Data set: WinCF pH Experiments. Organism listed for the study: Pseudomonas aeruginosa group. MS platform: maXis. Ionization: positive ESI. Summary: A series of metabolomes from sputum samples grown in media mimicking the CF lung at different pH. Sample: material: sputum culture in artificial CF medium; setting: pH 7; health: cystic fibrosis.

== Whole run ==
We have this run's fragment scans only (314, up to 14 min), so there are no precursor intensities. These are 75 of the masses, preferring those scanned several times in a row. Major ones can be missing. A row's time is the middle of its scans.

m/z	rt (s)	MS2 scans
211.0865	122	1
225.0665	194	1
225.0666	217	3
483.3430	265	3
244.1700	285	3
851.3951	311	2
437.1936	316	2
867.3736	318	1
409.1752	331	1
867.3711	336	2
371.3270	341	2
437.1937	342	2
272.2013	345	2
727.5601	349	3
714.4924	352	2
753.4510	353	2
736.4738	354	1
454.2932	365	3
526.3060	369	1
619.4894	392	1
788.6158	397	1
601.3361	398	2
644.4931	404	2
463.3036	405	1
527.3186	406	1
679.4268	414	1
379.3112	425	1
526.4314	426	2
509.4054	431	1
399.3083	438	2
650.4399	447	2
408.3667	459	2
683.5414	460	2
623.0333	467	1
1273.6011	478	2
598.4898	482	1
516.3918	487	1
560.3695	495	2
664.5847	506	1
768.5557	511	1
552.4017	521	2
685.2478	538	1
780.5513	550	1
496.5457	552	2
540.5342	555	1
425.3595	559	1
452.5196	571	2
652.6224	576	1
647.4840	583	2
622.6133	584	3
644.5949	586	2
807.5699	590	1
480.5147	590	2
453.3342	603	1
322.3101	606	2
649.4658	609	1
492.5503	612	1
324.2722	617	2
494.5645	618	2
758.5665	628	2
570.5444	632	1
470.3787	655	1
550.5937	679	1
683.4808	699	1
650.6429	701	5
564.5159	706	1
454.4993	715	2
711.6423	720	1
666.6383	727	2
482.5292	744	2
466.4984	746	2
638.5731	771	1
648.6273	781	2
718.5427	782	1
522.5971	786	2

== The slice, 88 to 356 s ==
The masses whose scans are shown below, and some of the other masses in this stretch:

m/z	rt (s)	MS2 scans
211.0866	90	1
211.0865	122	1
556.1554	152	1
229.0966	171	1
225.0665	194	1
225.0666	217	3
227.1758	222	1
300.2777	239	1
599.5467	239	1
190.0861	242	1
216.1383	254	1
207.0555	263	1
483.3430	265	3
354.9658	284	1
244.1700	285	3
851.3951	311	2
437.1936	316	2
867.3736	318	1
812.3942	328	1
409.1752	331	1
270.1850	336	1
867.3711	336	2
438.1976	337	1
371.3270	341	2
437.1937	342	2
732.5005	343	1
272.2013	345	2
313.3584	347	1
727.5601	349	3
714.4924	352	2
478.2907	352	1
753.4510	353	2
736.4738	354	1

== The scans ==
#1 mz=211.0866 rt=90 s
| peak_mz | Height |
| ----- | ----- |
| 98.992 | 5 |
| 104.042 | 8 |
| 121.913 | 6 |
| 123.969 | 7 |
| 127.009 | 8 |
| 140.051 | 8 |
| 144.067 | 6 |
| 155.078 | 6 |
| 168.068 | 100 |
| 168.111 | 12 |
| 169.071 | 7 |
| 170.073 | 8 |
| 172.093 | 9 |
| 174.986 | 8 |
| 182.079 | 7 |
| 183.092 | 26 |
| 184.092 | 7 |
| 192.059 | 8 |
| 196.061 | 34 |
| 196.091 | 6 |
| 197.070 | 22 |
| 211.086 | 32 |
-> C13H11N2O+; most likely C13H10N2O as [M+H]+. No structure assigned. This scan alone may not settle the call.
Peak assignments:
  m/z 168.068 C11H8N2+•
  m/z 183.092 C12H11N2+ (CO lost)
  m/z 197.070 C12H9N2O+ (CH2 lost)
  m/z 211.086 precursor
Possible structures (probability):
  0.07 C[n+]1c2ccccc2nc2cc(O)ccc21 as [M]+
  0.07 1-Methoxyphenazine, COc1cccc2nc3ccccc3nc12 as [M+H]+
  0.06 Pyocyanin, C[n+]1c2ccccc2nc2c([O-])cccc21 as [M+H]+
  0.80 something else

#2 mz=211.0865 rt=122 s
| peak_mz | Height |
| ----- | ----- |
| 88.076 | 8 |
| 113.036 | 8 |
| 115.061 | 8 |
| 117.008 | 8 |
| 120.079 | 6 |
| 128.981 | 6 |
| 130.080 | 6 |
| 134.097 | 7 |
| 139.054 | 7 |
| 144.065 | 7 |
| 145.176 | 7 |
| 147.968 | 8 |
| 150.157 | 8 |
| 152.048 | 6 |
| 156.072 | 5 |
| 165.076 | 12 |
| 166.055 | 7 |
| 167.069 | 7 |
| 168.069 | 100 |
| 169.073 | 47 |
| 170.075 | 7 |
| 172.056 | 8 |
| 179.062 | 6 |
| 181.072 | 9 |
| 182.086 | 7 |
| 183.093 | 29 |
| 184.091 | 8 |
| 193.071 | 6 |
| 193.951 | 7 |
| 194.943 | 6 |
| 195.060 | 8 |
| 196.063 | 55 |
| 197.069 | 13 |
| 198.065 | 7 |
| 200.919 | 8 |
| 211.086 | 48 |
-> C13H11N2O+; most likely C13H10N2O as [M+H]+. No structure assigned.
Peak assignments:
  m/z 139.054 C11H7+ (C2H4N2O lost)
  m/z 168.069 C11H8N2+•
  m/z 183.093 C12H11N2+ (CO lost)
  m/z 196.063 C12H8N2O+•
  m/z 211.086 precursor
Possible structures (probability):
  0.25 Pyocyanin, C[n+]1c2ccccc2nc2c([O-])cccc21 as [M+H]+
  0.11 1-Methoxyphenazine, COc1cccc2nc3ccccc3nc12 as [M+H]+
  0.10 C[n+]1c2ccccc2nc2cc(O)ccc21 as [M]+
  0.54 something else

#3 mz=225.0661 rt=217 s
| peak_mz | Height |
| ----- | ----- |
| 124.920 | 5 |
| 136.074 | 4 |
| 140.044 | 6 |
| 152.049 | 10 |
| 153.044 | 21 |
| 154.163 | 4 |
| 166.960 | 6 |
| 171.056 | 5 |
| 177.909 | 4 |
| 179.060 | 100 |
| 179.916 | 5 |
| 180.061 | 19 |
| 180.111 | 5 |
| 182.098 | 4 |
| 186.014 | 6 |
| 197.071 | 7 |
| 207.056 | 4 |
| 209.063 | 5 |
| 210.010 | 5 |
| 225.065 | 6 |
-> [M+H]+ of C13H8N2O2; best candidate, uncertain: phenazine-1-carboxylic acid, O=C(O)c1cccc2nc3ccccc3nc12. Likely class: Diazanaphthalenes.
Peak assignments:
  m/z 152.049 C11H6N+ (C2H3NO2 lost)
  m/z 171.056 C10H7N2O+ (C3H2O lost)
  m/z 179.060 C12H7N2+ (CH2O2 lost)
  m/z 197.071 C12H9N2O+ (CO lost)
  m/z 207.056 C13H7N2O+ (H2O lost)
  m/z 225.065 precursor
Possible structures for C13H8N2O2 [M+H]+ (probability):
  0.61 phenazine-1-carboxylic acid, O=C(O)c1cccc2nc3ccccc3nc12
  0.39 something else

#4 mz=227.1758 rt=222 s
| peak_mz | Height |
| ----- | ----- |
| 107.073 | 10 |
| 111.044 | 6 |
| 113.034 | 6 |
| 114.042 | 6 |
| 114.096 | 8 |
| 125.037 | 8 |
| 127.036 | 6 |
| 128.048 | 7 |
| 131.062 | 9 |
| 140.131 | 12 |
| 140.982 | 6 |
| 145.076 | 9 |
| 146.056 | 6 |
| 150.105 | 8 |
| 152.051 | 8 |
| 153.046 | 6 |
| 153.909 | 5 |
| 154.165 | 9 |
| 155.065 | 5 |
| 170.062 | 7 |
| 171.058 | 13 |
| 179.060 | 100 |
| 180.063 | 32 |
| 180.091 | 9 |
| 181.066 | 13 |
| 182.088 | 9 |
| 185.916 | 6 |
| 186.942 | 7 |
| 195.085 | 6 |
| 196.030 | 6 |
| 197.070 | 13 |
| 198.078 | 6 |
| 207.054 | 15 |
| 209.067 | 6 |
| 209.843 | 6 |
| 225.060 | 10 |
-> Tentative composition C12H23N2O2+. This spectrum alone may not be enough to confirm it. Some main peaks are unassigned, so the spectrum may be mixed.

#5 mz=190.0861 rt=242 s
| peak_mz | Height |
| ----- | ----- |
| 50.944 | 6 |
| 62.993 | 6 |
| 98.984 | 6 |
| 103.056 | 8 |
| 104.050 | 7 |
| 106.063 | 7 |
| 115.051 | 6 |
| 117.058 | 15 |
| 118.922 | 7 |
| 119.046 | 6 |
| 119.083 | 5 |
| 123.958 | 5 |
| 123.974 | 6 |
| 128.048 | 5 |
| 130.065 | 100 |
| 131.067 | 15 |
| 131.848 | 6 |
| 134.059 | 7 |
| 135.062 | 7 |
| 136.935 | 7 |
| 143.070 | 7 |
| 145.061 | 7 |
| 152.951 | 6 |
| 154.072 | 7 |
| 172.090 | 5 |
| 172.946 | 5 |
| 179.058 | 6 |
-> C11H12NO2+; most likely C11H11NO2 as [M+H]+. No structure assigned.
Peak assignments:
  m/z 104.050 C7H6N+ (C4H6O2 lost)
  m/z 117.058 C8H7N+•
  m/z 130.065 C9H8N+ (C2H4O2 lost)
  m/z 134.059 C8H8NO+ (C3H4O lost)

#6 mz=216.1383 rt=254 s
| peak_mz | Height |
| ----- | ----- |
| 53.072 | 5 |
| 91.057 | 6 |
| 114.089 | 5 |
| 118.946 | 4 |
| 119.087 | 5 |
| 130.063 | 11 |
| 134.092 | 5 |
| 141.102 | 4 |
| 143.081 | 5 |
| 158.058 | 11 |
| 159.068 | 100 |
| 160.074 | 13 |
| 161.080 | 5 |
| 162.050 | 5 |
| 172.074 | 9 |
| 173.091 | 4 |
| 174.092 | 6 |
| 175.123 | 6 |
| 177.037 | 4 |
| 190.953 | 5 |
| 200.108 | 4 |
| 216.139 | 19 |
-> C14H18NO+; most likely C14H17NO as [M+H]+. No structure assigned. This scan alone may not settle the call.
Peak assignments:
  m/z 159.068 C10H9NO+•
  m/z 174.092 C11H12NO+ (C3H6 lost)
  m/z 200.108 C13H14NO+ (CH4 lost)
  m/z 216.139 precursor

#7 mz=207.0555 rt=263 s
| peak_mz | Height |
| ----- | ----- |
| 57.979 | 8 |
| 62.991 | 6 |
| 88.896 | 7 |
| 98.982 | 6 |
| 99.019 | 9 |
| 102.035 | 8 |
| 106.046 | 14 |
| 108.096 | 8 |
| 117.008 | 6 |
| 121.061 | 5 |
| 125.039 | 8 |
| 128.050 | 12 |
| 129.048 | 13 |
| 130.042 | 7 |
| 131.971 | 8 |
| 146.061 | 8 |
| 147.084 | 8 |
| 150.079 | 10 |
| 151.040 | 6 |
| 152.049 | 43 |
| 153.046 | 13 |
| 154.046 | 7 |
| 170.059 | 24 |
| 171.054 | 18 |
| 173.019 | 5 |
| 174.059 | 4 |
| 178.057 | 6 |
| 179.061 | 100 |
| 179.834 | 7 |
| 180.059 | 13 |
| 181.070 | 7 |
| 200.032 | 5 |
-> Composition C13H7N2O+; not identified further.
Peak assignments:
  m/z 152.049 C11H6N+ (C2HNO lost)
  m/z 179.061 C12H7N2+ (CO lost)

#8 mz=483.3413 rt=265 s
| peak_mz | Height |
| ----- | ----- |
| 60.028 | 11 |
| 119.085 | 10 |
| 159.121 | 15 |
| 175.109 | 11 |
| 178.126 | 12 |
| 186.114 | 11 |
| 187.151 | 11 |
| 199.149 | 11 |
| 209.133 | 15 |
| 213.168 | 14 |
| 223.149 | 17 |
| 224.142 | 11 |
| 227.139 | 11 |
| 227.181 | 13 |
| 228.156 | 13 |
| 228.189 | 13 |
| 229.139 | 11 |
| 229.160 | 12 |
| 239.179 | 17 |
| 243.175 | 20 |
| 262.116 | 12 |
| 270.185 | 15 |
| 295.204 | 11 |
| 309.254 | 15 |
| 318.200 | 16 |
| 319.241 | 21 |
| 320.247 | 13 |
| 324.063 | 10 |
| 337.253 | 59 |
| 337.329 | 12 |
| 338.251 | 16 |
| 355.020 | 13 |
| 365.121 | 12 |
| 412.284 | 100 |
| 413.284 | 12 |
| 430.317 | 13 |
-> [M+NH4]+ of C26H43NO6: glycocholic acid, CC(CCC(=O)NCC(=O)O)C1CCC2C3C(O)CC4CC(O)CCC4(C)C3CC(O)C12C, or an isomer much like it.
Peak assignments:
  m/z 119.085 C9H11+
  m/z 186.114 C12H14N2+•
  m/z 199.149 C15H19+
  m/z 209.133 C16H17+
  m/z 223.149 C17H19+
  m/z 224.142 C16H18N+
  m/z 227.139 C11H19N2O3+
  m/z 229.160 C16H21O+
  m/z 239.179 C18H23+
  m/z 243.175 C17H23O+
  m/z 309.254 C18H33N2O2+ (C8H14O4 lost)
  m/z 319.241 C24H31+
  m/z 320.247 C19H32N2O2+•
  m/z 337.253 C24H33O+
  m/z 412.284 C26H38NO3+
  m/z 430.317 C23H44NO6+ (C3H3N lost)
Possible structures for C26H43NO6 [M+NH4]+ (probability):
  0.44 glycocholic acid, CC(CCC(=O)NCC(=O)O)C1CCC2C3C(O)CC4CC(O)CCC4(C)C3CC(O)C12C
  0.12 CC(CCC(=O)NCC(=O)O)C1CCC2C3(O)CCC4CC(O)CCC4(C)C3CC(O)C12C
  0.10 CC(CCC(=O)NCC(=O)O)C1CCC2C3CC(O)C4CC(O)CCC4(C)C3CC(O)C12C
  0.06 CC(CCC(=O)NCC(=O)O)C1CCC2C3CC(O)C4C(O)CCCC4(C)C3CC(O)C12C
  0.28 something else

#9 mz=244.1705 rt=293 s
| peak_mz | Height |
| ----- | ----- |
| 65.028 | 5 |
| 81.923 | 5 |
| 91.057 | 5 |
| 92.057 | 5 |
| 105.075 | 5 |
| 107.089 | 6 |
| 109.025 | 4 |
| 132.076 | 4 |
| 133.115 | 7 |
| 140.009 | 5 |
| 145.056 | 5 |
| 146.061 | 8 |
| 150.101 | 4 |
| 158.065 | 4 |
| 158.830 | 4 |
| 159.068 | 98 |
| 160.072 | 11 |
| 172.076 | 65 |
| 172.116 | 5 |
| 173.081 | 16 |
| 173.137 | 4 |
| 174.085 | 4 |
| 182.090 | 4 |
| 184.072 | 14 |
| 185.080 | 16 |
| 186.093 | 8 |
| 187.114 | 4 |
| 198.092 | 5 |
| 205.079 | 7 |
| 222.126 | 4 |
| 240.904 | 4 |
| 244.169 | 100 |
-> C16H22NO+; most likely C16H21NO as [M+H]+. No structure assigned.
Peak assignments:
  m/z 159.068 C10H9NO+•
  m/z 172.076 C11H10NO+ (C5H12 lost)
  m/z 244.169 precursor
Possible structures for C16H21NO [M+H]+ (probability):
  0.12 HHQ, CCCCCCCc1cc(=O)c2ccccc2[nH]1
  0.05 2-(5-methylhexyl)-1H-quinolin-4-one, CC(C)CCCCc1cc(=O)c2ccccc2[nH]1
  0.83 something else

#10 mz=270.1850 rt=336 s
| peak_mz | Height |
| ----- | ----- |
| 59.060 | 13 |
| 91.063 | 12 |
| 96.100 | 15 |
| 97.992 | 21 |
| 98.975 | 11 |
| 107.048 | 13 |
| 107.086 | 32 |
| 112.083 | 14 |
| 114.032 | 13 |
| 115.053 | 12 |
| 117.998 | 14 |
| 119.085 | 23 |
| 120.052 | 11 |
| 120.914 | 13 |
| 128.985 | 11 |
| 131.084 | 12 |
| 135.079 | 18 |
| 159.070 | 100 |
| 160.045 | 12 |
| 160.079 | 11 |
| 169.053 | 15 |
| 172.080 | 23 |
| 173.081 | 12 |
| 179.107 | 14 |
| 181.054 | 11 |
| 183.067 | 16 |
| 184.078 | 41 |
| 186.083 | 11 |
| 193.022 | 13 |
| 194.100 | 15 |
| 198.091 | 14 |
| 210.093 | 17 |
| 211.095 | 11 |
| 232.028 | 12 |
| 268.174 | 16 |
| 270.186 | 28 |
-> C18H24NO+; most likely C18H23NO as [M+H]+. No structure assigned. Some main peaks are unassigned, so the spectrum may be mixed.

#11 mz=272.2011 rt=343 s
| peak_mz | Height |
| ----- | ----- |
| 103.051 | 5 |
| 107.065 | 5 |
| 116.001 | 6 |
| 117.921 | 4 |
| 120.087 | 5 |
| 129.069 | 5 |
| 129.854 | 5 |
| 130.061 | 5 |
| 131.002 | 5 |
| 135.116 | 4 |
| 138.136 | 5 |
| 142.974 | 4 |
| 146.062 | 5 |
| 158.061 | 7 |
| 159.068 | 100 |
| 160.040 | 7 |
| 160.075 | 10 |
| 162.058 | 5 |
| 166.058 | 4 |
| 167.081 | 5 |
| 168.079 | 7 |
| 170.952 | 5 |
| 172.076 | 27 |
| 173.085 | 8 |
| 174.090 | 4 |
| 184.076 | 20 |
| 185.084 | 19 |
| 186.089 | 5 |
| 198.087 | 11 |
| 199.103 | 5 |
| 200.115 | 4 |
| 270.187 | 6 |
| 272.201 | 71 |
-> C18H26NO+; most likely C18H25NO as [M+H]+. No structure assigned.
Peak assignments:
  m/z 129.069 C10H9+ (C8H17NO lost)
  m/z 135.116 C10H15+ (C8H11NO lost)
  m/z 159.068 C10H9NO+•
  m/z 160.075 C10H10NO+ (C8H16 lost)
  m/z 172.076 C11H10NO+ (C7H16 lost)
  m/z 174.090 C11H12NO+ (C7H14 lost)
  m/z 272.201 precursor

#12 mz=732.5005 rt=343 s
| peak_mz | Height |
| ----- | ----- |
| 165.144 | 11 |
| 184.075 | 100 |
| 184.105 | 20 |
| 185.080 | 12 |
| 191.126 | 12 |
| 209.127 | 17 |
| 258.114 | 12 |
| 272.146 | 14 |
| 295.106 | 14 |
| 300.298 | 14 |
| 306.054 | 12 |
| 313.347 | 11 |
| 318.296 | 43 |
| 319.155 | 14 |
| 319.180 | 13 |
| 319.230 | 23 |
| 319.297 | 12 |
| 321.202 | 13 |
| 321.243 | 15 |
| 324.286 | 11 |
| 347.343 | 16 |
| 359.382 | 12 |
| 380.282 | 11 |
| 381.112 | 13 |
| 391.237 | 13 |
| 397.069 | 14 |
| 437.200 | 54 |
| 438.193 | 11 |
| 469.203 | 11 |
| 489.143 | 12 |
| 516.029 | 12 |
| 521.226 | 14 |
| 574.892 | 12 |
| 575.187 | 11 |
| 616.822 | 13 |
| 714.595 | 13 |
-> [M+H]+ of PC O-34:8, C42H70NO7P (rule-based lipid annotation).
Peak assignments:
  m/z 258.114 C15H16NO3+
  m/z 313.347 C21H45O+
  m/z 319.230 C23H29N+•
  m/z 321.243 C20H33O3+

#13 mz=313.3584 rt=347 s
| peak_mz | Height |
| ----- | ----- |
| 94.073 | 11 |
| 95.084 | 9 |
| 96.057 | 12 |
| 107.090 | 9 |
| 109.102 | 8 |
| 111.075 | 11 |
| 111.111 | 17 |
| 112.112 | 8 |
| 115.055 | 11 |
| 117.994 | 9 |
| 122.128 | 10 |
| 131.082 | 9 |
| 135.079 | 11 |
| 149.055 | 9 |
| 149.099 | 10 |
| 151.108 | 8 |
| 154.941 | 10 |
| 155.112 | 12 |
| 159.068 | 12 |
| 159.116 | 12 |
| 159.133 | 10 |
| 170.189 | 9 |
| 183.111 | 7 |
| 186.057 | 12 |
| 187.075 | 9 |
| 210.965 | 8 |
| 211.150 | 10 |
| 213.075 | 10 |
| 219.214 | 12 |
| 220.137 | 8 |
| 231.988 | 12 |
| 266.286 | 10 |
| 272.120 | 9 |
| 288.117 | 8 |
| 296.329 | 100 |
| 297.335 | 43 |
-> Tentative composition C20H45N2+. Some main peaks are unassigned, so the spectrum may be mixed.

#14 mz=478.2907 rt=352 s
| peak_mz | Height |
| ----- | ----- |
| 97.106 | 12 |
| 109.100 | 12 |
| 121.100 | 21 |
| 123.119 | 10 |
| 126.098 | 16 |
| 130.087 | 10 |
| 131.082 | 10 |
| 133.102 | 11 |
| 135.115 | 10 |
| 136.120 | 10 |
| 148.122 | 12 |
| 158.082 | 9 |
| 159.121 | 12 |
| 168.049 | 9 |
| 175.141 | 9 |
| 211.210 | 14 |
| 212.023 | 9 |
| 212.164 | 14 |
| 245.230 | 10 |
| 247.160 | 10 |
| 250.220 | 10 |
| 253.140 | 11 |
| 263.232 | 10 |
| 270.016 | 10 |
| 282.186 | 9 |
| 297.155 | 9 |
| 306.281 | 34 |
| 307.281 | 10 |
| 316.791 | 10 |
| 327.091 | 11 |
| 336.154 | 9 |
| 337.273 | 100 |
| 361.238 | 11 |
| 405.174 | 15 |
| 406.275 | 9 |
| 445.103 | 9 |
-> Fragments are those of a lysophosphatidylethanolamine. Mass fits LPE 18:2, C23H44NO7P, as [M+H]+.
Peak assignments:
  m/z 121.100 C9H13+
  m/z 130.087 C6H12NO2+
  m/z 158.082 C7H12NO3+
  m/z 212.164 C12H22NO2+
  m/z 306.281 C20H36NO+ (C3H9O6P lost)
  m/z 336.154 C14H27NO6P+ (C9H18O lost)
  m/z 337.273 C21H37O3+ (C2H8NO4P lost)
  m/z 361.238 C22H33O4+

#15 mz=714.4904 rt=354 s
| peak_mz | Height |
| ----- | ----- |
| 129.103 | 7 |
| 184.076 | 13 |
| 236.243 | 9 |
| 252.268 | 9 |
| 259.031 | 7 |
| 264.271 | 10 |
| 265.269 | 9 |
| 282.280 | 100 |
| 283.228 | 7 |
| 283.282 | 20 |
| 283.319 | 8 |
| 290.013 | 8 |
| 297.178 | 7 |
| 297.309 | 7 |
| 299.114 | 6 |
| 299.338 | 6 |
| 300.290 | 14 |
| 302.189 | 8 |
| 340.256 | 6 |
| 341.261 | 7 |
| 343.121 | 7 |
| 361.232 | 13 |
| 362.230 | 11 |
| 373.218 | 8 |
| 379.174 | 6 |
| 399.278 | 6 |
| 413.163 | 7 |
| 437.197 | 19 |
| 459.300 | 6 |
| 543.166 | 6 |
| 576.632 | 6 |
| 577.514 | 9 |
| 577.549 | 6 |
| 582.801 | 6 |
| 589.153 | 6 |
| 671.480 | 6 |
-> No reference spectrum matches. No formula scored well. Low-mass fragments fit 129.103 C6H13N2O+.

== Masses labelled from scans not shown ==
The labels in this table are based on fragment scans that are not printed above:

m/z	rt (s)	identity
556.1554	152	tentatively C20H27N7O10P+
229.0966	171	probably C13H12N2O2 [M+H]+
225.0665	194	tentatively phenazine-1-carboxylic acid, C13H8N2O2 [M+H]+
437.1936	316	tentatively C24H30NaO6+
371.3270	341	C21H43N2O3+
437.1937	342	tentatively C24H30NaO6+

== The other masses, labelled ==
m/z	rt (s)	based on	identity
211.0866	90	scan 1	probably C13H10N2O [M+H]+
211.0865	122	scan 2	probably C13H10N2O [M+H]+
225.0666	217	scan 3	tentatively phenazine-1-carboxylic acid, C13H8N2O2 [M+H]+
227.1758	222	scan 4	tentatively C12H23N2O2+ (the spectrum may be mixed)
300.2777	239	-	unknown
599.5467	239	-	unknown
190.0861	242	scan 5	probably C11H11NO2 [M+H]+
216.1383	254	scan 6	probably C14H17NO [M+H]+
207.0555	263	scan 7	C13H7N2O+
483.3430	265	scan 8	glycocholic acid or an isomer, C26H43NO6 [M+NH4]+
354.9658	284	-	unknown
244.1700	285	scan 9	probably C16H21NO [M+H]+
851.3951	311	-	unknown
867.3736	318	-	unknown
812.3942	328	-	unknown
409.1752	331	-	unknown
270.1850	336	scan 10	probably C18H23NO [M+H]+ (the spectrum may be mixed)
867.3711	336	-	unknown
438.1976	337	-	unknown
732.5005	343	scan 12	PC O-34:8, C42H70NO7P [M+H]+
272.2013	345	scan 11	probably C18H25NO [M+H]+
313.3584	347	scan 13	tentatively C20H45N2+ (the spectrum may be mixed)
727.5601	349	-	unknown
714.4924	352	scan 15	unknown
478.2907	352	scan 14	LPE 18:2, C23H44NO7P [M+H]+
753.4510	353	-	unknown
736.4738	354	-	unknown